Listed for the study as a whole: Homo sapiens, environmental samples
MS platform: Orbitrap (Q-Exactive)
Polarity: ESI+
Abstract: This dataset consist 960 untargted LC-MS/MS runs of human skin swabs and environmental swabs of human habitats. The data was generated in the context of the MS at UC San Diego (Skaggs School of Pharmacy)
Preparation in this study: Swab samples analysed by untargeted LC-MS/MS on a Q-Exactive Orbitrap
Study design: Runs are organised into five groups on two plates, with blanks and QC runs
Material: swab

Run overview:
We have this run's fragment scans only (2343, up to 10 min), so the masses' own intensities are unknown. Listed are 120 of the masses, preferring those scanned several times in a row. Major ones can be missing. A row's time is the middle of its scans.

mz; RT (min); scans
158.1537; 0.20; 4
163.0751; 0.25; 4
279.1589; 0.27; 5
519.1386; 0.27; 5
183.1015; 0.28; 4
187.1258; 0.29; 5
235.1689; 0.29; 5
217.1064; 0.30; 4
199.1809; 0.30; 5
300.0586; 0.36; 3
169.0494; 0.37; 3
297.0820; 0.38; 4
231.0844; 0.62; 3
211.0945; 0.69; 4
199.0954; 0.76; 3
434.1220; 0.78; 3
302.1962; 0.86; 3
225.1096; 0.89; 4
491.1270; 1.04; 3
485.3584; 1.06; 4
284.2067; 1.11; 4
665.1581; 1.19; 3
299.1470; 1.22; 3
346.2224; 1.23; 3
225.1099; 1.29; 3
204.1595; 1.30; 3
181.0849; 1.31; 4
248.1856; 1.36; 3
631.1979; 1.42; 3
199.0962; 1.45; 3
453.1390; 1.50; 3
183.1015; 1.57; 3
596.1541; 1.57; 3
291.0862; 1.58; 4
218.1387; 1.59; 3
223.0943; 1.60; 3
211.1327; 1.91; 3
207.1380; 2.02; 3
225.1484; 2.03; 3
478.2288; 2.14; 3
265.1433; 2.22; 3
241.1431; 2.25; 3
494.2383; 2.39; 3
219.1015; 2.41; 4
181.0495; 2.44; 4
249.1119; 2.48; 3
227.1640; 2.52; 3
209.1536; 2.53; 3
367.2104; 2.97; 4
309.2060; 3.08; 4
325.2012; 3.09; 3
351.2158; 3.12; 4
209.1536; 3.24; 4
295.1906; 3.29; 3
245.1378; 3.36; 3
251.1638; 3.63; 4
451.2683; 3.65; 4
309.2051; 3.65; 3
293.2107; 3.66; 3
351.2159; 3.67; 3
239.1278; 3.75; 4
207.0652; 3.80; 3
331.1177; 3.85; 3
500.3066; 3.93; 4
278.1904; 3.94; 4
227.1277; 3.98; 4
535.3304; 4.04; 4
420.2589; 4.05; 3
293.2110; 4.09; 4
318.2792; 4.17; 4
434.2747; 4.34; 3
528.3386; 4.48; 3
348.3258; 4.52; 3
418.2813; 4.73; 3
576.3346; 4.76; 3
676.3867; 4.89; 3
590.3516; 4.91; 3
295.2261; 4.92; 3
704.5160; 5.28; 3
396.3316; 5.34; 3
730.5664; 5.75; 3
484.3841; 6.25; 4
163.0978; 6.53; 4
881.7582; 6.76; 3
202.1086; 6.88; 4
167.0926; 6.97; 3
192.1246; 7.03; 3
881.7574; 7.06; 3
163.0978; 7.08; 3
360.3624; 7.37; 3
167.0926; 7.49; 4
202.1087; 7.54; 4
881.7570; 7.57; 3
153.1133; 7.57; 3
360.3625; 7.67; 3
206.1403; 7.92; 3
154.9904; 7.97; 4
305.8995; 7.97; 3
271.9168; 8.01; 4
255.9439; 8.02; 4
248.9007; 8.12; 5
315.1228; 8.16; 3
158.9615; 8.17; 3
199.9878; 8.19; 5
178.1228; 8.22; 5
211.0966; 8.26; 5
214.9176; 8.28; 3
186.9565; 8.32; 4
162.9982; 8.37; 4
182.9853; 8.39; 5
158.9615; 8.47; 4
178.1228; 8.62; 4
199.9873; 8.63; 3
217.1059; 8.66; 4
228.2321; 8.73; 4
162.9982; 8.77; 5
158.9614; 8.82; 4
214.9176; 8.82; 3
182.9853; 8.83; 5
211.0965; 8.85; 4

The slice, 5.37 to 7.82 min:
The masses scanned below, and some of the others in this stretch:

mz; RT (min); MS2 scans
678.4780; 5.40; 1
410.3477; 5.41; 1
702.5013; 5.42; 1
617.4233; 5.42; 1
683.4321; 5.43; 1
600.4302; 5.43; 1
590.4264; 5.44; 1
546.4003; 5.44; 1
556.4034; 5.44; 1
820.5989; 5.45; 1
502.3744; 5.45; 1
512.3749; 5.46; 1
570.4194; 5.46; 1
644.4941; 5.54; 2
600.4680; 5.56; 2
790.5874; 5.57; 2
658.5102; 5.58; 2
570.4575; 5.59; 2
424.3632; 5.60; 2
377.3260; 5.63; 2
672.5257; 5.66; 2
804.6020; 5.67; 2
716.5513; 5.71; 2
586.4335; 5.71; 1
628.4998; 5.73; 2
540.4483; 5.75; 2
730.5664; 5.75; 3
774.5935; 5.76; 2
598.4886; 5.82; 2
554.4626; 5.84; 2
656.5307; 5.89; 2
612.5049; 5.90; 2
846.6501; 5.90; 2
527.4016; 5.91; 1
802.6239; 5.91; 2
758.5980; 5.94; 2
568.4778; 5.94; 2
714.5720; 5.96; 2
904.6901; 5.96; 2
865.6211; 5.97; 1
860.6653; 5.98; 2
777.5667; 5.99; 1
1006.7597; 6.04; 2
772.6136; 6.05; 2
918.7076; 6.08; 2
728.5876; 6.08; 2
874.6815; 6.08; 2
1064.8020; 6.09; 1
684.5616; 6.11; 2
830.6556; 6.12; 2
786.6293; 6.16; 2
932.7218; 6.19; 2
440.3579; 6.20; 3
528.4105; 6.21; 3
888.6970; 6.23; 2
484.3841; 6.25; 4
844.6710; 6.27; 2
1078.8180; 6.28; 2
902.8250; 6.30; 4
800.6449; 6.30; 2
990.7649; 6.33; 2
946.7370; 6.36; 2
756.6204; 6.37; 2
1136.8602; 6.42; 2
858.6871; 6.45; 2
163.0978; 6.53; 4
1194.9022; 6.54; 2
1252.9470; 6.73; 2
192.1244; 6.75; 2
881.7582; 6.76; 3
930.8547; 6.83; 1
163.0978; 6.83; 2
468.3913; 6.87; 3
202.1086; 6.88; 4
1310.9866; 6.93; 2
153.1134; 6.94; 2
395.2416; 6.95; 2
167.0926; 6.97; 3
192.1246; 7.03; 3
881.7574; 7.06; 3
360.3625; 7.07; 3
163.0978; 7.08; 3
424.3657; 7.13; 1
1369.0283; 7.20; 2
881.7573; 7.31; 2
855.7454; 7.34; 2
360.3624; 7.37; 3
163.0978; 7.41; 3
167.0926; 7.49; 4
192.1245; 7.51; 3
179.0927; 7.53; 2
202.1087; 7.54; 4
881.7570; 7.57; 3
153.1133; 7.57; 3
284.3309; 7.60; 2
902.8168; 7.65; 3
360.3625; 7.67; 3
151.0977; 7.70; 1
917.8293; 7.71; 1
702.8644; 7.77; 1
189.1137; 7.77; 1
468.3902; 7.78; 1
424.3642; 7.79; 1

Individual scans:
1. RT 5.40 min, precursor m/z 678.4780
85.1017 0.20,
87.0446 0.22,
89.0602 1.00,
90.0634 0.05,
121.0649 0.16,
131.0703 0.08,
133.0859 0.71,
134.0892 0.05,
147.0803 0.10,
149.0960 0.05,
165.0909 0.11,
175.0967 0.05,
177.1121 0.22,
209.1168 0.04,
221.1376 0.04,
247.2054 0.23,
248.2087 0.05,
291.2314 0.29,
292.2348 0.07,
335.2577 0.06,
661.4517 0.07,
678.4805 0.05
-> Tentatively CCCCCCCCCc1ccc(OCCOCCOCCOCCOCCOCCOCCOCCOCCOCCO)cc1 or a related isomer (C35H64O11, [M+NH4]+).
Candidates for C35H64O11 [M+NH4]+, with the chance of each: CCCCCCCCCc1ccc(OCCOCCOCCOCCOCCOCCOCCOCCOCCOCCO)cc1 (18%); CCCCCCC(C)(C)c1ccc(OCCOCCOCCOCCOCCOCCOCCOCCOCCOCCO)cc1 (14%); CC(C)CC(C)CC(C)c1ccc(OCCOCCOCCOCCOCCOCCOCCOCCOCCOCCO)cc1 (6%); not listed (62%)
Peak assignments: m/z 85.1017 C6H13+; m/z 87.0446 C4H7O2+; m/z 89.0602 C4H9O2+; m/z 121.0649 C8H9O+; m/z 131.0703 C6H11O3+; m/z 133.0859 C6H13O3+; m/z 147.0803 C10H11O+; m/z 149.0960 C10H13O+; m/z 165.0909 C10H13O2+; m/z 175.0967 C8H15O4+; m/z 177.1121 C8H17O4+; m/z 209.1168 C12H17O3+; m/z 247.2054 C17H27O+; m/z 291.2314 C19H31O2+; m/z 335.2577 C21H35O3+; m/z 661.4517 C35H65O11+ (NH3 lost); m/z 678.4805 C35H68NO11+ precursor

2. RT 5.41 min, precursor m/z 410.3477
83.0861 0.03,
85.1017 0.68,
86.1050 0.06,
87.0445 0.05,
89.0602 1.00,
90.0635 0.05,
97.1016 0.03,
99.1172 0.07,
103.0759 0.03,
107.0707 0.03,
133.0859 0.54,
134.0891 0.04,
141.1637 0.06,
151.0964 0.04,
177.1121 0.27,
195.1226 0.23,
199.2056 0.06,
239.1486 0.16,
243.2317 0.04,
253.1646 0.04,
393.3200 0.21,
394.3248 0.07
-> Tentatively 2-[2-[2-[2-(2-undecoxyethoxy)ethoxy]ethoxy]ethoxy]ethanol, CCCCCCCCCCCOCCOCCOCCOCCOCCO or a related isomer (C21H44O6, [M+NH4]+). Likely class: Organooxygen compounds.
Peak assignments: m/z 85.1017 C6H13+; m/z 87.0445 C4H7O2+; m/z 99.1172 C7H15+; m/z 141.1637 C10H21+; m/z 195.1226 C8H19O5+; m/z 199.2056 C13H27O+; m/z 239.1486 C10H23O6+ (C11H25N lost)

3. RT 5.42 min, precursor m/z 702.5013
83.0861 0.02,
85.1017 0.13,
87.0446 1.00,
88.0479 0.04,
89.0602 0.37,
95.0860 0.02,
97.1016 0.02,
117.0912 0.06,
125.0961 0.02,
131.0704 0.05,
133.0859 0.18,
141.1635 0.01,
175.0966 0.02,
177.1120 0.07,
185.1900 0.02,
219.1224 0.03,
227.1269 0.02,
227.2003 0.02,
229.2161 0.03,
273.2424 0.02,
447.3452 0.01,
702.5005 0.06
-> Likely formula C34H68O13 ([M+NH4]+, ion C34H72NO13+).
Candidates for C34H68O13 [M+NH4]+, with the chance of each: CCCCCCCCCCOCCOCCOCCOCCOCCOCCOCCOCCOCCOCCOCCC(=O)OC (9%); CCCCCCCCCCOCCOCCOCCOCCOCCOCCOCCOCCOCCOCCOCCOC(C)=O (7%); CCCCCCCCCCCC(=O)OCCOCCOCCOCCOCCOCCOCCOCCOCCOCCOCCO (6%); not listed (78%)
Peak assignments: m/z 85.1017 C6H13+; m/z 87.0446 C4H7O2+; m/z 89.0602 C4H9O2+; m/z 117.0912 C6H13O2+; m/z 131.0704 C6H11O3+; m/z 133.0859 C6H13O3+; m/z 177.1120 C8H17O4+; m/z 702.5005 C34H72NO13+ precursor

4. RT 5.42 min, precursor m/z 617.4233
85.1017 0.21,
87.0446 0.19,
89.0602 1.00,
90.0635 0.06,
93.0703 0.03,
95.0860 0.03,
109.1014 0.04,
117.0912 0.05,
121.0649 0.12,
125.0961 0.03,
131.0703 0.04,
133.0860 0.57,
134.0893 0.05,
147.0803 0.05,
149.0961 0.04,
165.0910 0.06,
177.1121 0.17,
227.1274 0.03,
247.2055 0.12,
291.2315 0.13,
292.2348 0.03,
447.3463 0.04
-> Likely Nonoxynol-9, CCCCCCCCCc1ccc(OCCOCCOCCOCCOCCOCCOCCOCCOCCO)cc1 (C33H60O10, [M+H]+).
Candidates for C33H60O10 [M+H]+, with the chance of each: Nonoxynol-9, CCCCCCCCCc1ccc(OCCOCCOCCOCCOCCOCCOCCOCCOCCO)cc1 (72%); CCC(C)CC(C)(CC)c1ccc(OCCOCCOCCOCCOCCOCCOCCOCCOCCO)cc1 (4%); not listed (24%)
Peak assignments: m/z 85.1017 C6H13+ (piece *CCCCCC); m/z 87.0446 C4H7O2+; m/z 89.0602 C4H9O2+ (piece *CCOCCO); m/z 117.0912 C6H13O2+; m/z 121.0649 C8H9O+; m/z 131.0703 C6H11O3+; m/z 133.0860 C6H13O3+ (piece *CCOCCOCCO); m/z 147.0803 C10H11O+; m/z 165.0910 C10H13O2+; m/z 177.1121 C8H17O4+ (piece *CCOCCOCCOCCO); m/z 247.2055 C17H27O+ (piece *CCOc1ccc(CCCCCCCCC)cc1); m/z 291.2315 C19H31O2+ (piece *CCOCCOc1ccc(CCCCCCCCC)cc1)

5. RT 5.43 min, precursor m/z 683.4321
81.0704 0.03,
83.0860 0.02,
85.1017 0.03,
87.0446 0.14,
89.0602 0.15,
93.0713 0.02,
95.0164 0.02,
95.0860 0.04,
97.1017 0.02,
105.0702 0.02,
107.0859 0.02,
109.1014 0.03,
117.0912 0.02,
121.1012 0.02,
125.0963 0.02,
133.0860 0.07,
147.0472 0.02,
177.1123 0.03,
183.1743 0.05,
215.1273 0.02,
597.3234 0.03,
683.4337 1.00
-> Comes out with scan 1, and together they fit one molecule, C35H64O11, as [M+NH4]+ there and [M+Na]+ here. The ion is then C35H64NaO11+.
Peak assignments: m/z 81.0704 C6H9+; m/z 83.0860 C6H11+; m/z 85.1017 C6H13+; m/z 87.0446 C4H7O2+; m/z 89.0602 C4H9O2+; m/z 95.0860 C7H11+; m/z 97.1017 C7H13+; m/z 105.0702 C8H9+; m/z 107.0859 C8H11+; m/z 109.1014 C8H13+; m/z 117.0912 C6H13O2+; m/z 121.1012 C9H13+; m/z 125.0963 C8H13O+; m/z 133.0860 C6H13O3+; m/z 177.1123 C8H17O4+; m/z 183.1743 C12H23O+; m/z 215.1273 C11H19O4+; m/z 597.3234 C29H50NaO11+ (C6H14 lost); m/z 683.4337 C35H64NaO11+ precursor

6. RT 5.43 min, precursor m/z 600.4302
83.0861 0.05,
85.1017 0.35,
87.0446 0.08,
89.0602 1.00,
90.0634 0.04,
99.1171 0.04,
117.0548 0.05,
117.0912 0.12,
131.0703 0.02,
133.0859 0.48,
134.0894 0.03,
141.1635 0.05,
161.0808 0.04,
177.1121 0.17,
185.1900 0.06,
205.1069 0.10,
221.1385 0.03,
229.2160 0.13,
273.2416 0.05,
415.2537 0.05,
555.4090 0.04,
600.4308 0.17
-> Tentatively CCCCCCCCCCOCCOCCOCCOCCOCCOCCOCCOCCOCC(=O)OC or a related isomer (C29H58O11, [M+NH4]+). A better scan would help confirm this.
Peak assignments: m/z 83.0861 C6H11+; m/z 85.1017 C6H13+; m/z 87.0446 C4H7O2+; m/z 89.0602 C4H9O2+; m/z 99.1171 C7H15+; m/z 117.0548 C5H9O3+; m/z 117.0912 C6H13O2+; m/z 133.0859 C6H13O3+; m/z 141.1635 C10H21+; m/z 177.1121 C8H17O4+; m/z 185.1900 C12H25O+; m/z 205.1069 C9H17O5+; m/z 229.2160 C14H29O2+; m/z 415.2537 C18H39O10+ (C11H23NO lost); m/z 600.4308 C29H62NO11+ precursor

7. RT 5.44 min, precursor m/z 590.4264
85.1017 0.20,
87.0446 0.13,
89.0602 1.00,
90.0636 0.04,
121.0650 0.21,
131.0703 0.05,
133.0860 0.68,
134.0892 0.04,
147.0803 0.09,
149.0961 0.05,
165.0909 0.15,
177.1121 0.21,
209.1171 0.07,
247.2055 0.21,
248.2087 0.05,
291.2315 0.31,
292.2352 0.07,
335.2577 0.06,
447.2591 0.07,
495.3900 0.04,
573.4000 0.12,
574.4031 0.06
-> Tentatively CCCCCCCCCc1ccc(OCCOCCOCCOCCOCCOCCOCCOCCO)cc1 or a related isomer (C31H56O9, [M+NH4]+).
Candidates for C31H56O9 [M+NH4]+, with the chance of each: CCCCCCCCCc1ccc(OCCOCCOCCOCCOCCOCCOCCOCCO)cc1 (30%); CCCCCCC(C)(C)c1ccc(OCCOCCOCCOCCOCCOCCOCCOCCO)cc1 (20%); not listed (50%)
Peak assignments: m/z 85.1017 C6H13+; m/z 87.0446 C4H7O2+; m/z 121.0650 C8H9O+; m/z 131.0703 C6H11O3+; m/z 147.0803 C10H11O+; m/z 149.0961 C10H13O+; m/z 165.0909 C10H13O2+; m/z 209.1171 C12H17O3+; m/z 247.2055 C17H27O+; m/z 291.2315 C19H31O2+; m/z 447.2591 C22H39O9+ (C9H21N lost); m/z 495.3900 C26H55O8+ (C5H5NO lost); m/z 573.4000 C31H57O9+ (NH3 lost)

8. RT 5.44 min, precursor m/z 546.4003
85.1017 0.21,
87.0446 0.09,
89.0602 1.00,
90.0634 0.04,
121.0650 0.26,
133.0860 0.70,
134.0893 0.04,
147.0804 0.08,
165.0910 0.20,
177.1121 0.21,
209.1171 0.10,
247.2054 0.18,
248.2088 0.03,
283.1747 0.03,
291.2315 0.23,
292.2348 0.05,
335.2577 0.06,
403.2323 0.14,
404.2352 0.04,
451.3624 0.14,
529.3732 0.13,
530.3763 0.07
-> Tentatively CCCCCCCCCc1ccc(OCCOCCOCCOCCOCCOCCOCCO)cc1 or a related isomer (C29H52O8, [M+NH4]+).
Candidates for C29H52O8 [M+NH4]+, with the chance of each: CCCCCCCCCc1ccc(OCCOCCOCCOCCOCCOCCOCCO)cc1 (22%); CCCCCCC(C)(C)c1ccc(OCCOCCOCCOCCOCCOCCOCCO)cc1 (18%); not listed (60%)
Peak assignments: m/z 85.1017 C6H13+; m/z 87.0446 C4H7O2+; m/z 121.0650 C8H9O+; m/z 147.0804 C10H11O+; m/z 165.0910 C10H13O2+; m/z 209.1171 C12H17O3+; m/z 247.2054 C17H27O+; m/z 291.2315 C19H31O2+; m/z 403.2323 C20H35O8+ (C9H21N lost); m/z 451.3624 C24H51O7+ (C5H5NO lost); m/z 529.3732 C29H53O8+ (NH3 lost)

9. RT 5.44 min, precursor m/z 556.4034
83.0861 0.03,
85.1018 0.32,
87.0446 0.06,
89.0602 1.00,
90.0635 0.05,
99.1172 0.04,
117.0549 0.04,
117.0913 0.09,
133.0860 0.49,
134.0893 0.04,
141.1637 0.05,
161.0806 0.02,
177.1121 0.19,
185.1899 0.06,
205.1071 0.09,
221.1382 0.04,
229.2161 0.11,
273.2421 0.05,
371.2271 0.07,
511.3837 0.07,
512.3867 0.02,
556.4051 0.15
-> Small ions: 133.0860 C6H13O3+, 117.0913 C6H13O2+, 89.0602 C4H9O2+, 87.0446 C4H7O2+, 85.1018 C6H13+. Often a marker: 133.0860 (polyethylene glycol unit), 89.0602 (polyethylene glycol unit); isomers are possible. Formula candidates: C27H58NO10+, score 0.09. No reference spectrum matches.

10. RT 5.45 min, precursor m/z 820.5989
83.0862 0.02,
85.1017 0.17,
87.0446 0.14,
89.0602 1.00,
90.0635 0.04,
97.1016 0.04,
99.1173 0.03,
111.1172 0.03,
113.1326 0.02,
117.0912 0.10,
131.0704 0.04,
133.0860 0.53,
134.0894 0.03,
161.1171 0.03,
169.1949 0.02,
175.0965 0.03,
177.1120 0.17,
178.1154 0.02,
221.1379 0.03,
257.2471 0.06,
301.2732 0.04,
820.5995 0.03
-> Tentatively CCCCCCCCCCCCOCCOCCOCCOCCOCCOCCOCCOCCOCCOCCOCCOCCOCCOCCO or a related isomer (C40H82O15, [M+NH4]+).
Peak assignments: m/z 85.1017 C6H13+; m/z 87.0446 C4H7O2+; m/z 89.0602 C4H9O2+; m/z 117.0912 C6H13O2+; m/z 131.0704 C6H11O3+; m/z 133.0860 C6H13O3+; m/z 177.1120 C8H17O4+; m/z 257.2471 C16H33O2+; m/z 820.5995 C40H86NO15+ precursor

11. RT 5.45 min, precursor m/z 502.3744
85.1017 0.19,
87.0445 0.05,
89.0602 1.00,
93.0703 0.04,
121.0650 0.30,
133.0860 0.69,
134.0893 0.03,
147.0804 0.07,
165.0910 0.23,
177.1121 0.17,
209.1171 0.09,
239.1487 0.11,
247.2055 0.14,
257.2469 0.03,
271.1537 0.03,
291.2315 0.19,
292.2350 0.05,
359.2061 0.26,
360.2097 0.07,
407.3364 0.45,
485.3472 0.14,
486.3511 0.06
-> Likely formula C27H48O7 ([M+NH4]+, ion C27H52NO7+). Likely class: Benzene and substituted derivatives.
Candidates for C27H48O7 [M+NH4]+, with the chance of each: CCCCCCC(C)(C)c1ccc(OCCOCCOCCOCCOCCOCCO)cc1 (21%); CCCCCCCCCc1ccc(OCCOCCOCCOCCOCCOCCO)cc1 (14%); not listed (65%)
Peak assignments: m/z 85.1017 C6H13+; m/z 87.0445 C4H7O2+; m/z 121.0650 C8H9O+; m/z 147.0804 C10H11O+; m/z 165.0910 C10H13O2+; m/z 209.1171 C12H17O3+; m/z 239.1487 C10H23O6+; m/z 247.2055 C17H27O+; m/z 359.2061 C18H31O7+ (C9H21N lost); m/z 407.3364 C22H47O6+ (C5H5NO lost); m/z 485.3472 C27H49O7+ (NH3 lost)

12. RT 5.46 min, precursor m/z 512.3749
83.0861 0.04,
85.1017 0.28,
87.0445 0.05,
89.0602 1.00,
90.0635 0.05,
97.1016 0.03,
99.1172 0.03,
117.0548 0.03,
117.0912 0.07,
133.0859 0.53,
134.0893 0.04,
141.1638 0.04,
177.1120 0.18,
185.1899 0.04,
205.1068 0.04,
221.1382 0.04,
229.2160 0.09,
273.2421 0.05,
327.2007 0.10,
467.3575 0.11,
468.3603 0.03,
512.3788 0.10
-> Small ions: 133.0859 C6H13O3+, 117.0912 C6H13O2+, 89.0602 C4H9O2+, 85.1017 C6H13+. Often a marker: 133.0859 (polyethylene glycol unit), 89.0602 (polyethylene glycol unit); isomers are possible. Formula: undetermined. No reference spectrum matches.

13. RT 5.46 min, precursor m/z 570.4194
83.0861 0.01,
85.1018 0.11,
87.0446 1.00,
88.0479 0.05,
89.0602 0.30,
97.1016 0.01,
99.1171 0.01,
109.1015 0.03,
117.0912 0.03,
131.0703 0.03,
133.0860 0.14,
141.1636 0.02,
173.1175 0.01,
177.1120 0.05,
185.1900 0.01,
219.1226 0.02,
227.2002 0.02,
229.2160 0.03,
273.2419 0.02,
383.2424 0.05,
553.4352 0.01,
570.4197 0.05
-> Tentatively CCCCCCCCCCCC(=O)OCCOCCOCCOCCOCCOCCOCCOCCO or a related isomer (C28H56O10, [M+NH4]+). A better scan would help confirm this.
Peak assignments: m/z 85.1018 C6H13+; m/z 87.0446 C4H7O2+; m/z 89.0602 C4H9O2+; m/z 133.0860 C6H13O3+; m/z 177.1120 C8H17O4+; m/z 570.4197 C28H60NO10+ precursor

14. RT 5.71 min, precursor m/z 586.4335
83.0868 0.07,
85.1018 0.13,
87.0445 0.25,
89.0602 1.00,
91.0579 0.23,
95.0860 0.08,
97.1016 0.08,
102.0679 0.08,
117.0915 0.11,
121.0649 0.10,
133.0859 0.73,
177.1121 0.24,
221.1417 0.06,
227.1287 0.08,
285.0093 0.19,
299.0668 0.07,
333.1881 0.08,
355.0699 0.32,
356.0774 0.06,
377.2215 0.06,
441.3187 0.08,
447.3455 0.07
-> Small ions: 133.0859 C6H13O3+, 121.0649 C8H9O+, 117.0915 C6H13O2+, 97.1016 C7H13+, 95.0860 C7H11+, 89.0602 C4H9O2+, 87.0445 C4H7O2+, 85.1018 C6H13+. Often a marker: 133.0859 (polyethylene glycol unit), 89.0602 (polyethylene glycol unit); isomers are possible. Formula: undetermined. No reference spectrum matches.

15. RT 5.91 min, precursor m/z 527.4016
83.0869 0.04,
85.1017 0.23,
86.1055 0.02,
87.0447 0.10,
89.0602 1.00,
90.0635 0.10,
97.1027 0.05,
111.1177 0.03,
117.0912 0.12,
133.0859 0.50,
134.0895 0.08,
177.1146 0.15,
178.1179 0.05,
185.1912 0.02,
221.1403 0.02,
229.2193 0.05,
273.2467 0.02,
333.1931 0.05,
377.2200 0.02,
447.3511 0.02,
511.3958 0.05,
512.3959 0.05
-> Small ions: 133.0859 C6H13O3+, 117.0912 C6H13O2+, 89.0602 C4H9O2+, 87.0447 C4H7O2+, 85.1017 C6H13+. Often a marker: 133.0859 (polyethylene glycol unit), 89.0602 (polyethylene glycol unit); isomers are possible. Formula: undetermined. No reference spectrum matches.

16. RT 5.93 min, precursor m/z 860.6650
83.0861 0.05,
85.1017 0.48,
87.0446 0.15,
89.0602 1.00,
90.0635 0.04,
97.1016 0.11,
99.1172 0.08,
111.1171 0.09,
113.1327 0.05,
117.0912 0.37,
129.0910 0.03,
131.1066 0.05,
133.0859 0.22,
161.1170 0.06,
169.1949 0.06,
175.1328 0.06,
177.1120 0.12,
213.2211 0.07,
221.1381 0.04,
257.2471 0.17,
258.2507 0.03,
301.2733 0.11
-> Tentatively CCCCCCCCCCCCCCCCCCOCCOCCOCCOCCOCCOCCOCCOCCOCCOCCOCCOCCOCCO or a related isomer (C44H90O14, [M+NH4]+).
Peak assignments: m/z 83.0861 C6H11+; m/z 85.1017 C6H13+; m/z 87.0446 C4H7O2+; m/z 89.0602 C4H9O2+; m/z 97.1016 C7H13+; m/z 99.1172 C7H15+; m/z 111.1171 C8H15+; m/z 113.1327 C8H17+; m/z 117.0912 C6H13O2+; m/z 131.1066 C7H15O2+; m/z 133.0859 C6H13O3+; m/z 161.1170 C8H17O3+; m/z 169.1949 C12H25+; m/z 175.1328 C9H19O3+; m/z 177.1120 C8H17O4+; m/z 213.2211 C14H29O+; m/z 257.2471 C16H33O2+; m/z 301.2733 C18H37O3+

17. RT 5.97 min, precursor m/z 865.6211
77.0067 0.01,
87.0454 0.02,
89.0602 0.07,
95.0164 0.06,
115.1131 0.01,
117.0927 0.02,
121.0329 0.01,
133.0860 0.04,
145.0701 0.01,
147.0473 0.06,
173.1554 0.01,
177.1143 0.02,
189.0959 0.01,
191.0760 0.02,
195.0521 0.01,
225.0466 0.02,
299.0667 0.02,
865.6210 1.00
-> Appears at about the same time as scan 16, and the two masses fit one molecule, C44H90O14, as [M+NH4]+ there and [M+Na]+ here. That would make the ion C44H90NaO14+.

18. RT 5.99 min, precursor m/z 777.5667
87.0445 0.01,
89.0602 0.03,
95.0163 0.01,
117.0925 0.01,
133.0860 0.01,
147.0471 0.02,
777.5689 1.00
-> Likely formula C40H82O12 ([M+Na]+, ion C40H82NaO12+). Another ion of the same compound would help confirm this.
Peak assignments: m/z 87.0445 C4H7O2+; m/z 89.0602 C4H9O2+; m/z 133.0860 C6H13O3+; m/z 777.5689 C40H82NaO12+ precursor

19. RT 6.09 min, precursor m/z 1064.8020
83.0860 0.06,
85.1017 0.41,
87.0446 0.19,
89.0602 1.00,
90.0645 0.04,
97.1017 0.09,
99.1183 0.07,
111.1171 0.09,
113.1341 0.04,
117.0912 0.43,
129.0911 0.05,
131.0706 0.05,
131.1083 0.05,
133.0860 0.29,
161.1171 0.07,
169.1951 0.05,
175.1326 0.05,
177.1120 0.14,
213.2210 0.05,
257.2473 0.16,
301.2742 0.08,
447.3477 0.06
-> Tentative composition C54H114NO18+.
Peak assignments: m/z 83.0860 C6H11+; m/z 85.1017 C6H13+; m/z 87.0446 C4H7O2+; m/z 89.0602 C4H9O2+; m/z 97.1017 C7H13+; m/z 111.1171 C8H15+; m/z 117.0912 C6H13O2+; m/z 129.0911 C7H13O2+; m/z 131.0706 C6H11O3+; m/z 133.0860 C6H13O3+; m/z 161.1171 C8H17O3+; m/z 169.1951 C12H25+; m/z 175.1326 C9H19O3+; m/z 177.1120 C8H17O4+; m/z 213.2210 C14H29O+; m/z 257.2473 C16H33O2+; m/z 301.2742 C18H37O3+; m/z 447.3477 C28H47O4+

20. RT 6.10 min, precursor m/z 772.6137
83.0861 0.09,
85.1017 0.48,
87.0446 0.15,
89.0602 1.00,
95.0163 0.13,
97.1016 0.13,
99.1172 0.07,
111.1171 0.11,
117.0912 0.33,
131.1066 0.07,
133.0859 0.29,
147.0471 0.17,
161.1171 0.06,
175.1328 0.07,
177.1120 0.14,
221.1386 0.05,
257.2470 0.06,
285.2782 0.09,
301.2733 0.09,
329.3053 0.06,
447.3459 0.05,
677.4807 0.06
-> Elutes with scan 18, and the two masses fit one molecule, C40H82O12, as [M+Na]+ there and [M+NH4]+ here. Tentatively CCCCCCCCCCCCCCCCCCOCCOCCOCCOCCOCCOCCOCCOCCOCCOCCOCCO or a related isomer (C40H82O12, [M+NH4]+). Likely class: Organooxygen compounds.
Peak assignments: m/z 83.0861 C6H11+; m/z 85.1017 C6H13+; m/z 87.0446 C4H7O2+; m/z 89.0602 C4H9O2+; m/z 97.1016 C7H13+; m/z 99.1172 C7H15+; m/z 111.1171 C8H15+; m/z 117.0912 C6H13O2+; m/z 131.1066 C7H15O2+; m/z 133.0859 C6H13O3+; m/z 161.1171 C8H17O3+; m/z 175.1328 C9H19O3+; m/z 177.1120 C8H17O4+; m/z 221.1386 C10H21O5+; m/z 257.2470 C16H33O2+; m/z 285.2782 C18H37O2+; m/z 301.2733 C18H37O3+; m/z 329.3053 C20H41O3+

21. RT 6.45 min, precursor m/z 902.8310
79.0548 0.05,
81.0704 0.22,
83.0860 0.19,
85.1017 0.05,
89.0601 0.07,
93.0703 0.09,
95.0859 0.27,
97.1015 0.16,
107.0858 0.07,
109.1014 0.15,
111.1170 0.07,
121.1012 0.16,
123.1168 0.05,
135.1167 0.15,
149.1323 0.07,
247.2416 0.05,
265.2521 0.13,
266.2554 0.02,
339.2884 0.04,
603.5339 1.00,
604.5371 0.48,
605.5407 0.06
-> Small ions: 149.1323 C11H17+, 135.1167 C10H15+, 121.1012 C9H13+, 111.1170 C8H15+, 109.1014 C8H13+, 107.0858 C8H11+, 97.1015 C7H13+, 95.0859 C7H11+, 93.0703 C7H9+, 89.0601 C4H9O2+, 83.0860 C6H11+, 81.0704 C6H9+, 79.0548 C6H7+. Formula: undetermined. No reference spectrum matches.

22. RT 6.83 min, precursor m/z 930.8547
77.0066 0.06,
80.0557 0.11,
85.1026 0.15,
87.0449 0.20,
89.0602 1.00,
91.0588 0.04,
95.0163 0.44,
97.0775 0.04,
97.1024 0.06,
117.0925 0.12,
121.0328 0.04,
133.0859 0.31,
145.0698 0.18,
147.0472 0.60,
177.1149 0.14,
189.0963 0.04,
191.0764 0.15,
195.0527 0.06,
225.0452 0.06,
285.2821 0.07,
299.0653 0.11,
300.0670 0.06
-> Small ions: 133.0859 C6H13O3+, 89.0602 C4H9O2+. Often a marker: 133.0859 (polyethylene glycol unit), 89.0602 (polyethylene glycol unit); isomers are possible. Formula: undetermined. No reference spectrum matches.

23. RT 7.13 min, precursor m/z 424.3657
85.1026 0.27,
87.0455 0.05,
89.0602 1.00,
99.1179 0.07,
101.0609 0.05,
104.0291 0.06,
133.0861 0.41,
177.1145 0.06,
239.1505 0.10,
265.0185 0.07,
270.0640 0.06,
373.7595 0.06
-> Small ions: 133.0861 C6H13O3+, 89.0602 C4H9O2+. Often a marker: 133.0861 (polyethylene glycol unit), 89.0602 (polyethylene glycol unit); isomers are possible. Formula: undetermined. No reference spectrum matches.

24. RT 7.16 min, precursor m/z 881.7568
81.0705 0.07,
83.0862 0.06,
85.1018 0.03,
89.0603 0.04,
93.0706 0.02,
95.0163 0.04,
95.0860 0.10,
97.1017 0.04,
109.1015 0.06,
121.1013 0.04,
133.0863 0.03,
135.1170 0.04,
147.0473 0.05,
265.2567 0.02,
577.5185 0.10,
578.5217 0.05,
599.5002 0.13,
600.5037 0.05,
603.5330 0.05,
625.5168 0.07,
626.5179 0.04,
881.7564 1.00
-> Tentative composition C55H102NaO6+.
Peak assignments: m/z 81.0705 C6H9+; m/z 83.0862 C6H11+; m/z 85.1018 C6H13+; m/z 93.0706 C7H9+; m/z 95.0860 C7H11+; m/z 97.1017 C7H13+; m/z 109.1015 C8H13+; m/z 121.1013 C9H13+; m/z 135.1170 C10H15+; m/z 599.5002 C37H68NaO4+; m/z 603.5330 C37H72NaO4+; m/z 625.5168 C39H70NaO4+; m/z 881.7564 C55H102NaO6+ precursor

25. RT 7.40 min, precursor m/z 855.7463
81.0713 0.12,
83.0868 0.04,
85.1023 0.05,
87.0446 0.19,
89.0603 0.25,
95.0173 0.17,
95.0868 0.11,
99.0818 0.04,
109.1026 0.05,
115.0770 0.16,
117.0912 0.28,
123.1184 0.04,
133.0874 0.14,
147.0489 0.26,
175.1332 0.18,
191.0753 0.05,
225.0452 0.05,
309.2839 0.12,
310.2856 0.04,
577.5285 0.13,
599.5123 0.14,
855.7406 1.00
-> Tentative composition C55H99O6+. Another ion of the same compound would help confirm this.

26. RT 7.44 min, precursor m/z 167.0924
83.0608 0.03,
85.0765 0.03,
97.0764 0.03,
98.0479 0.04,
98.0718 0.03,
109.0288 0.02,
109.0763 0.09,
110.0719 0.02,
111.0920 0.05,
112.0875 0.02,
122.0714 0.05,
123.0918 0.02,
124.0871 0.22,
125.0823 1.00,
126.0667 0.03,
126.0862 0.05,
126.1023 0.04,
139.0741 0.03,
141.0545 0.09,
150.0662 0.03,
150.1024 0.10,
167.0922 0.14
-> Likely formula C7H10N4O ([M+H]+, ion C7H11N4O+).
Candidates for C7H10N4O [M+H]+, with the chance of each: CC(=O)Nc1nc(C)nc(C)n1 (in silico) (6%); CC(=O)Nc1nnc(C)c(C)n1 (in silico) (5%); N-[6-(methylamino)pyrimidin-4-yl]acetamide, CNc1cc(NC(C)=O)ncn1 (4%); not listed (85%)
Peak assignments: m/z 109.0763 C6H9N2+ (CH2N2O lost); m/z 111.0920 C6H11N2+ (CN2O lost); m/z 122.0714 C6H8N3+ (CH3NO lost); m/z 124.0871 C6H10N3+ (HNCO lost); m/z 125.0823 C5H9N4+ (C2H2O lost); m/z 167.0922 C7H11N4O+ precursor

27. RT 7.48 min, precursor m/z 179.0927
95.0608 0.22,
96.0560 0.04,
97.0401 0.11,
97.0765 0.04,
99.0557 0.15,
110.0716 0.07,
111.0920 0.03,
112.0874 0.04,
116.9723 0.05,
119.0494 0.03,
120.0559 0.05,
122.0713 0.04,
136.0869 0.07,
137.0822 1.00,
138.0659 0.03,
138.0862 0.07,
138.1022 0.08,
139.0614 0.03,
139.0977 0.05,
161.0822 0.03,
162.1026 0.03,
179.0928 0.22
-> The ion is C8H11N4O+.
Peak assignments: m/z 95.0608 C5H7N2+ (C3H4N2O lost); m/z 96.0560 C4H6N3+ (C4H5NO lost); m/z 97.0401 C4H5N2O+ (C4H6N2 lost); m/z 97.0765 C5H9N2+ (C3H2N2O lost); m/z 99.0557 C4H7N2O+ (C4H4N2 lost); m/z 110.0716 C5H8N3+ (C3H3NO lost); m/z 112.0874 C5H10N3+ (C3HNO lost); m/z 120.0559 C6H6N3+ (C2H5NO lost); m/z 136.0869 C7H10N3+ (HNCO lost); m/z 137.0822 C6H9N4+ (C2H2O lost); m/z 179.0928 C8H11N4O+ precursor

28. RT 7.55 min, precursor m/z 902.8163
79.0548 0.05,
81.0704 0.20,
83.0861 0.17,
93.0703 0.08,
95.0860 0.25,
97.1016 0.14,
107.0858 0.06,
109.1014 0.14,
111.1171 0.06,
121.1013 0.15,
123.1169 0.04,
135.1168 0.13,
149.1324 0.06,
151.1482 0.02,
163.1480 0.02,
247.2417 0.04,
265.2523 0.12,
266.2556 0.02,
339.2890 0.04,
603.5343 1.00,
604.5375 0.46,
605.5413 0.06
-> Level 3: TG 54:3 | C57H104O6 | [M+NH4]+.
Peak assignments: m/z 79.0548 C6H7+; m/z 81.0704 C6H9+; m/z 83.0861 C6H11+; m/z 93.0703 C7H9+; m/z 95.0860 C7H11+; m/z 97.1016 C7H13+; m/z 107.0858 C8H11+; m/z 109.1014 C8H13+; m/z 111.1171 C8H15+; m/z 121.1013 C9H13+; m/z 123.1169 C9H15+; m/z 135.1168 C10H15+; m/z 149.1324 C11H17+; m/z 247.2417 C18H31+; m/z 265.2523 C18H33O+; m/z 603.5343 C39H71O4+

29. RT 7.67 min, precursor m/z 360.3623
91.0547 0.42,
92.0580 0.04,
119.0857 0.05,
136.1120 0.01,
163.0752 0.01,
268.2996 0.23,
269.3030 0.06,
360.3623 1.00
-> The ion is C25H46N+.
Peak assignments: m/z 91.0547 C7H7+; m/z 119.0857 C9H11+; m/z 268.2996 C18H38N+ (C7H8 lost); m/z 360.3623 C25H46N+ precursor

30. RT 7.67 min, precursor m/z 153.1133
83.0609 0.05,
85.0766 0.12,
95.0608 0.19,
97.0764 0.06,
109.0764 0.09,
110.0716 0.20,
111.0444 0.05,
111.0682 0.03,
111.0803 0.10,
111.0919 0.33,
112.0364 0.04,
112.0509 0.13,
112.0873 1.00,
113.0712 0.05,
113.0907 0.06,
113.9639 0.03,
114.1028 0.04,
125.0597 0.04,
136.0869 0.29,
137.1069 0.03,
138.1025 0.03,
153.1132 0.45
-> The ion is C7H13N4+.
Peak assignments: m/z 83.0609 C4H7N2+ (C3H6N2 lost); m/z 85.0766 C4H9N2+ (C3H4N2 lost); m/z 95.0608 C5H7N2+ (C2H6N2 lost); m/z 97.0764 C5H9N2+ (C2H4N2 lost); m/z 109.0764 C6H9N2+ (CH4N2 lost); m/z 110.0716 C5H8N3+ (C2H5N lost); m/z 111.0919 C6H11N2+ (CH2N2 lost); m/z 112.0873 C5H10N3+ (C2H3N lost); m/z 114.1028 C5H12N3+ (C2HN lost); m/z 136.0869 C7H10N3+ (NH3 lost); m/z 153.1132 C7H13N4+ precursor

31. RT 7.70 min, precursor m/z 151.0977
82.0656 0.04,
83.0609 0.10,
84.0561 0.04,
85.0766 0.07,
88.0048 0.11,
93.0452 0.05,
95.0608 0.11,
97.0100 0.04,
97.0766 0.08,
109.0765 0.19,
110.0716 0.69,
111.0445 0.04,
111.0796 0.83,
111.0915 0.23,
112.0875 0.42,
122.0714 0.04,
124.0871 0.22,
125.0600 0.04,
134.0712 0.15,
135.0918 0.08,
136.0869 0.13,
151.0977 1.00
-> The ion is C7H11N4+.
Peak assignments: m/z 82.0656 C5H8N+ (C2H3N3 lost); m/z 83.0609 C4H7N2+ (C3H4N2 lost); m/z 84.0561 C3H6N3+ (C4H5N lost); m/z 85.0766 C4H9N2+ (C3H2N2 lost); m/z 93.0452 C5H5N2+ (C2H6N2 lost); m/z 95.0608 C5H7N2+ (C2H4N2 lost); m/z 97.0766 C5H9N2+ (C2H2N2 lost); m/z 109.0765 C6H9N2+ (CH2N2 lost); m/z 110.0716 C5H8N3+ (C2H3N lost); m/z 111.0915 C6H11N2+ (CN2 lost); m/z 112.0875 C5H10N3+ (C2HN lost); m/z 122.0714 C6H8N3+ (CH3N lost); m/z 124.0871 C6H10N3+ (HCN lost); m/z 134.0712 C7H8N3+ (NH3 lost); m/z 151.0977 C7H11N4+ precursor

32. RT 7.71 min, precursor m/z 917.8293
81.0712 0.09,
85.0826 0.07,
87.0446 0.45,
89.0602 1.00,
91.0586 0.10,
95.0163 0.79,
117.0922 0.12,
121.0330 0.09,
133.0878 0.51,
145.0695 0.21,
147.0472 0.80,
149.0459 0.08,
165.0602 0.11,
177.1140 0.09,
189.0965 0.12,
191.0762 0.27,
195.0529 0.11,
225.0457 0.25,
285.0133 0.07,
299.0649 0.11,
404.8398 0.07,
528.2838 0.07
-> Tentative composition C57H109N2O6+. Another ion of the same compound would help confirm this.

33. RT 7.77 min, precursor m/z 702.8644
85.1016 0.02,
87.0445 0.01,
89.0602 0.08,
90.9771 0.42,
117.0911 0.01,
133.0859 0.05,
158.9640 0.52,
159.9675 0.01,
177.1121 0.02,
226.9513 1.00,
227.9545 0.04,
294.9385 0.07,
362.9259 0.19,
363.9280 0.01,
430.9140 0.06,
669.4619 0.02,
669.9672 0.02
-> Small ions: 133.0859 C6H13O3+, 89.0602 C4H9O2+. Formula: undetermined. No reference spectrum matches.

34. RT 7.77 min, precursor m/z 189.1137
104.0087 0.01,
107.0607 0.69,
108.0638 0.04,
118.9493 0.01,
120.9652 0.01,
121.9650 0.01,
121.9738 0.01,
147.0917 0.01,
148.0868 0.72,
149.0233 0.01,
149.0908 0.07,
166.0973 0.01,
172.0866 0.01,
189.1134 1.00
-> The ion is C10H13N4+.
Peak assignments: m/z 107.0607 C6H7N2+ (C4H6N2 lost); m/z 148.0868 C8H10N3+ (C2H3N lost); m/z 189.1134 C10H13N4+ precursor

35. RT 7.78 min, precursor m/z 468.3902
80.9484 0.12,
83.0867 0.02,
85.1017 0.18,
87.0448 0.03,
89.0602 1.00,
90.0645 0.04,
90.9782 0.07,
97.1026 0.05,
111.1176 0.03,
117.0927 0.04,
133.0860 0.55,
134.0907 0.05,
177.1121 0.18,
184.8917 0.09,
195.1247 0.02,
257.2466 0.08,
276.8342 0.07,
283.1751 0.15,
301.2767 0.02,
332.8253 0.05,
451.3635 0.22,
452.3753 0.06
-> Likely formula C24H50O7 ([M+NH4]+, ion C24H54NO7+). Likely class: Organooxygen compounds.
Candidates for C24H50O7 [M+NH4]+, with the chance of each: Hexaethylene glycol monododecyl ether, CCCCCCCCCCCCOCCOCCOCCOCCOCCOCCO (38%); CCCCCCCCCCC(C)OCCOCCOCCOCCOCCOCCO (in silico) (5%); not listed (57%)
Peak assignments: m/z 85.1017 C6H13+; m/z 283.1751 C12H27O7+ (C12H27N lost); m/z 451.3635 C24H51O7+ (NH3 lost)

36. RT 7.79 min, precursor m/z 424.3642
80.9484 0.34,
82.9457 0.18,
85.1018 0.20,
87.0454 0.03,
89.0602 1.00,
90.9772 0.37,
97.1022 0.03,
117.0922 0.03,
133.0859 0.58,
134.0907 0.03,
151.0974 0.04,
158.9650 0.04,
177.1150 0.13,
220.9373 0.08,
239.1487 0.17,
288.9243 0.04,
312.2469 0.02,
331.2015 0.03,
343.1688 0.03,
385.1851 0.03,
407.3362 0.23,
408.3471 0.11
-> Small ions: 133.0859 C6H13O3+, 89.0602 C4H9O2+, 85.1018 C6H13+. Often a marker: 133.0859 (polyethylene glycol unit), 89.0602 (polyethylene glycol unit); isomers are possible. Formula: undetermined. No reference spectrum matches.

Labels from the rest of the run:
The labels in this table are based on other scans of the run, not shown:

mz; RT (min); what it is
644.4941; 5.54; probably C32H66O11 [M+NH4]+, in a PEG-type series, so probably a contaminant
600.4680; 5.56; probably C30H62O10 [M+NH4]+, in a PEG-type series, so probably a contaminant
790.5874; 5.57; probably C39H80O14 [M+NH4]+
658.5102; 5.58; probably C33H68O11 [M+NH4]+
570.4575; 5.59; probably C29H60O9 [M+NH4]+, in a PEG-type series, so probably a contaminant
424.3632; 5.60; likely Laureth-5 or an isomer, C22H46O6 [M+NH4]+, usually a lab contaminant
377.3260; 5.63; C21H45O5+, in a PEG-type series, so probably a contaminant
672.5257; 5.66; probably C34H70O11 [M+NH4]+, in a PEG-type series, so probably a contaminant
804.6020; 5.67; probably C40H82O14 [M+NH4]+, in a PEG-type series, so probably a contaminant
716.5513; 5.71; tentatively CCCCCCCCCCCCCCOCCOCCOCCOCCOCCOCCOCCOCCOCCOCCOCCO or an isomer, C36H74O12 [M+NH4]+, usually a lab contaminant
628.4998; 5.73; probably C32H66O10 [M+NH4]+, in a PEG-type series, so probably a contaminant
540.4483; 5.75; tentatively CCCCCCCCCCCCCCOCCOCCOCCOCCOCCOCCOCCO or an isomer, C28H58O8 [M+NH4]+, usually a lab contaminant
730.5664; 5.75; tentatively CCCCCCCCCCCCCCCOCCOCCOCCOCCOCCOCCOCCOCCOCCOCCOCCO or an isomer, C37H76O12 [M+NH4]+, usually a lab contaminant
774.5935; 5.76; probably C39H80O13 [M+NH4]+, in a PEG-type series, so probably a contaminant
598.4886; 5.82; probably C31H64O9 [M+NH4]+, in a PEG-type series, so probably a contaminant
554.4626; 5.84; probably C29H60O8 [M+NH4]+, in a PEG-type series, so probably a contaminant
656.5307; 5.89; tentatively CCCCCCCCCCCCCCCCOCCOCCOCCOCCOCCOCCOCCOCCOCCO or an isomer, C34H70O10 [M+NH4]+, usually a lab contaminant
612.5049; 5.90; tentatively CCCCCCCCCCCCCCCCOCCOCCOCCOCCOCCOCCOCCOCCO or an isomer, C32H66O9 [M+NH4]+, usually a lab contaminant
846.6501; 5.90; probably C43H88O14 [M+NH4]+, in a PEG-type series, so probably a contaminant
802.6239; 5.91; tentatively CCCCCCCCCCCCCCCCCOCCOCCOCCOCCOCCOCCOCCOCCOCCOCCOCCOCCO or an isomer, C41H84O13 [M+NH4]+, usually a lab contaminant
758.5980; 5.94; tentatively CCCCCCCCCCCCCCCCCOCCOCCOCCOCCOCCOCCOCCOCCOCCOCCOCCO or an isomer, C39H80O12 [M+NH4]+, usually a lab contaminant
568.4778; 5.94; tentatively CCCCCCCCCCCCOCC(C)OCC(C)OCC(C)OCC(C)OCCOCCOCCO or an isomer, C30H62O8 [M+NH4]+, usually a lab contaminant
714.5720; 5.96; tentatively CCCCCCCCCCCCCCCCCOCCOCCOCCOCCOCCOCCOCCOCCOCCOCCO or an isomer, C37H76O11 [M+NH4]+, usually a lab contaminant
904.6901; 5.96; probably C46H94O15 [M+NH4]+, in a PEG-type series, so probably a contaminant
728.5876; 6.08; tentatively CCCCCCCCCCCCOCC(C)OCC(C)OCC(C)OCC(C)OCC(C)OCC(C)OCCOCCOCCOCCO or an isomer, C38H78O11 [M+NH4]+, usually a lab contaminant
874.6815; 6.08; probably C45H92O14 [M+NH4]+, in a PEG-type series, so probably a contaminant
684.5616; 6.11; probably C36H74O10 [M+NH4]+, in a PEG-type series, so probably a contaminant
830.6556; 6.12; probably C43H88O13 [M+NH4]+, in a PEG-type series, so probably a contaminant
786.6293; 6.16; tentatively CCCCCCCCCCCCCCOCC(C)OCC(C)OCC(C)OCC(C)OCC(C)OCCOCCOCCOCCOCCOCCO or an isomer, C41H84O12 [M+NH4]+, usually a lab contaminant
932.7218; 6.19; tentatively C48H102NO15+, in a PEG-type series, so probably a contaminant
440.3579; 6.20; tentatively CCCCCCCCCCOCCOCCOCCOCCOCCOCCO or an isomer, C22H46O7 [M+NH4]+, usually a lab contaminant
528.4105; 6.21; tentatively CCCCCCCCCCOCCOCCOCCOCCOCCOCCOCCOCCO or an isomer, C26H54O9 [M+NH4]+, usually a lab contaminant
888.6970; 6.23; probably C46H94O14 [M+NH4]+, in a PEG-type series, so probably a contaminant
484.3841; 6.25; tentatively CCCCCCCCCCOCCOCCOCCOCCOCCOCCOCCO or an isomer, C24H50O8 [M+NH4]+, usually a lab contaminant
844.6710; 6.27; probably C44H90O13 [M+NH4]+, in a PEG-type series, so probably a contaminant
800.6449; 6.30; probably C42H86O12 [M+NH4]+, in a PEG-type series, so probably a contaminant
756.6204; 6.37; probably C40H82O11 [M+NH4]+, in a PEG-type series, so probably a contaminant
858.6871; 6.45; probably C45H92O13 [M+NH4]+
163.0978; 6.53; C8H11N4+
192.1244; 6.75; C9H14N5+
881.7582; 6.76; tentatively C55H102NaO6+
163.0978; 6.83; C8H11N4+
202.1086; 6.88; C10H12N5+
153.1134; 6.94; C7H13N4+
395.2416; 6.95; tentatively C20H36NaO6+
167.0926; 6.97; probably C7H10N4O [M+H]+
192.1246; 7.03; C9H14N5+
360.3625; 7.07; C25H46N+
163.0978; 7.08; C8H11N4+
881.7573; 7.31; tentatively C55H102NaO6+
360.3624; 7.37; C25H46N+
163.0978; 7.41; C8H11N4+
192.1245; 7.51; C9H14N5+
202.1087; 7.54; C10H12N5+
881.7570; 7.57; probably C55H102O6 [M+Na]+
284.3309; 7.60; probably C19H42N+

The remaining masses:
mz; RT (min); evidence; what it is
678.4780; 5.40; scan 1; tentatively CCCCCCCCCc1ccc(OCCOCCOCCOCCOCCOCCOCCOCCOCCOCCO)cc1 or an isomer, C35H64O11 [M+NH4]+, usually a lab contaminant
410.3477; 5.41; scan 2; tentatively 2-[2-[2-[2-(2-undecoxyethoxy)ethoxy]ethoxy]ethoxy]ethanol or an isomer, C21H44O6 [M+NH4]+, usually a lab contaminant
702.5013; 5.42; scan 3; probably C34H68O13 [M+NH4]+
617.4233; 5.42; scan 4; likely Nonoxynol-9, C33H60O10 [M+H]+, usually a lab contaminant
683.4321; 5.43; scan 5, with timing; probably [M+Na]+ of the molecule that gives 678.4780 (C35H64O11), usually a lab contaminant
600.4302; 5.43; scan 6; tentatively CCCCCCCCCCOCCOCCOCCOCCOCCOCCOCCOCCOCC(=O)OC or an isomer, C29H58O11 [M+NH4]+, usually a lab contaminant
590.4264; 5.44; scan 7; tentatively CCCCCCCCCc1ccc(OCCOCCOCCOCCOCCOCCOCCOCCO)cc1 or an isomer, C31H56O9 [M+NH4]+, usually a lab contaminant
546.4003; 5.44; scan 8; tentatively CCCCCCCCCc1ccc(OCCOCCOCCOCCOCCOCCOCCO)cc1 or an isomer, C29H52O8 [M+NH4]+, usually a lab contaminant
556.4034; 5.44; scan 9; no label
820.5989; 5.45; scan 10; tentatively CCCCCCCCCCCCOCCOCCOCCOCCOCCOCCOCCOCCOCCOCCOCCOCCOCCOCCO or an isomer, C40H82O15 [M+NH4]+, usually a lab contaminant
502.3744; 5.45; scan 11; probably C27H48O7 [M+NH4]+, in a PEG-type series, so probably a contaminant
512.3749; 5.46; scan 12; no label
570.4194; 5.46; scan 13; tentatively CCCCCCCCCCCC(=O)OCCOCCOCCOCCOCCOCCOCCOCCO or an isomer, C28H56O10 [M+NH4]+, usually a lab contaminant
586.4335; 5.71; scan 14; no label
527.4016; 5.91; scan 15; no label
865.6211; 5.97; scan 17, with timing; probably [M+Na]+ of the molecule that gives 860.6653 (C44H90O14), usually a lab contaminant
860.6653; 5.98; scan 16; tentatively CCCCCCCCCCCCCCCCCCOCCOCCOCCOCCOCCOCCOCCOCCOCCOCCOCCOCCOCCO or an isomer, C44H90O14 [M+NH4]+, usually a lab contaminant
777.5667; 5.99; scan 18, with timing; probably [M+Na]+ of the molecule that gives 772.6136 (C40H82O12), usually a lab contaminant
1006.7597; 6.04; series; likely a PEG-type polymer or detergent, one of a series 44.026 Da apart in neutral mass
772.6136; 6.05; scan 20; tentatively CCCCCCCCCCCCCCCCCCOCCOCCOCCOCCOCCOCCOCCOCCOCCOCCOCCO or an isomer, C40H82O12 [M+NH4]+, usually a lab contaminant
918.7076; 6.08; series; likely a PEG-type polymer or detergent, one of a series 44.026 Da apart in neutral mass
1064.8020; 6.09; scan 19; tentatively C54H114NO18+, in a PEG-type series, so probably a contaminant
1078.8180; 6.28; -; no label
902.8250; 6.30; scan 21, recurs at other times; no label (perhaps background, or a peak's tail)
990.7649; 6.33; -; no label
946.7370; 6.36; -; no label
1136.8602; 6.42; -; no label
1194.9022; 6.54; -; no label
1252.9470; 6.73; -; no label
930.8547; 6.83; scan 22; no label
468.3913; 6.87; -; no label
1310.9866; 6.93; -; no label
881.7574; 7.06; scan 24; tentatively C55H102NaO6+
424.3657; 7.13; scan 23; no label
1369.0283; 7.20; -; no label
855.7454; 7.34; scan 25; tentatively C55H99O6+
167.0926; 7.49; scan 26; probably C7H10N4O [M+H]+
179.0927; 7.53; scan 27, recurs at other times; C8H11N4O+ (perhaps background, or a peak's tail)
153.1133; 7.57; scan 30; C7H13N4+
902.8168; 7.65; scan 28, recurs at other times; TG 54:3, C57H104O6 [M+NH4]+ (perhaps background, or a peak's tail)
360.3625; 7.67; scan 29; C25H46N+
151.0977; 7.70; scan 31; C7H11N4+
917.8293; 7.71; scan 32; tentatively C57H109N2O6+
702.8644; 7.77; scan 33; no label
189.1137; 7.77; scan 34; C10H13N4+
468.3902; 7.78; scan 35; probably C24H50O7 [M+NH4]+
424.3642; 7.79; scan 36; no label

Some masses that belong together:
- At 5.40 min, 2 masses probably come from one molecule, tentatively CCCCCCCCCc1ccc(OCCOCCOCCOCCOCCOCCOCCOCCOCCOCCO)cc1 or an isomer (C35H64O11), usually a lab contaminant: 678.4780 [M+NH4]+ and 683.4321 [M+Na]+.
- At 5.98 min, 2 masses probably come from one molecule, tentatively CCCCCCCCCCCCCCCCCCOCCOCCOCCOCCOCCOCCOCCOCCOCCOCCOCCOCCOCCO or an isomer (C44H90O14), usually a lab contaminant: 860.6653 [M+NH4]+ and 865.6211 [M+Na]+.
- At 6.05 min, 2 masses probably come from one molecule, tentatively CCCCCCCCCCCCCCCCCCOCCOCCOCCOCCOCCOCCOCCOCCOCCOCCOCCO or an isomer (C40H82O12), usually a lab contaminant: 772.6136 [M+NH4]+ and 777.5667 [M+Na]+.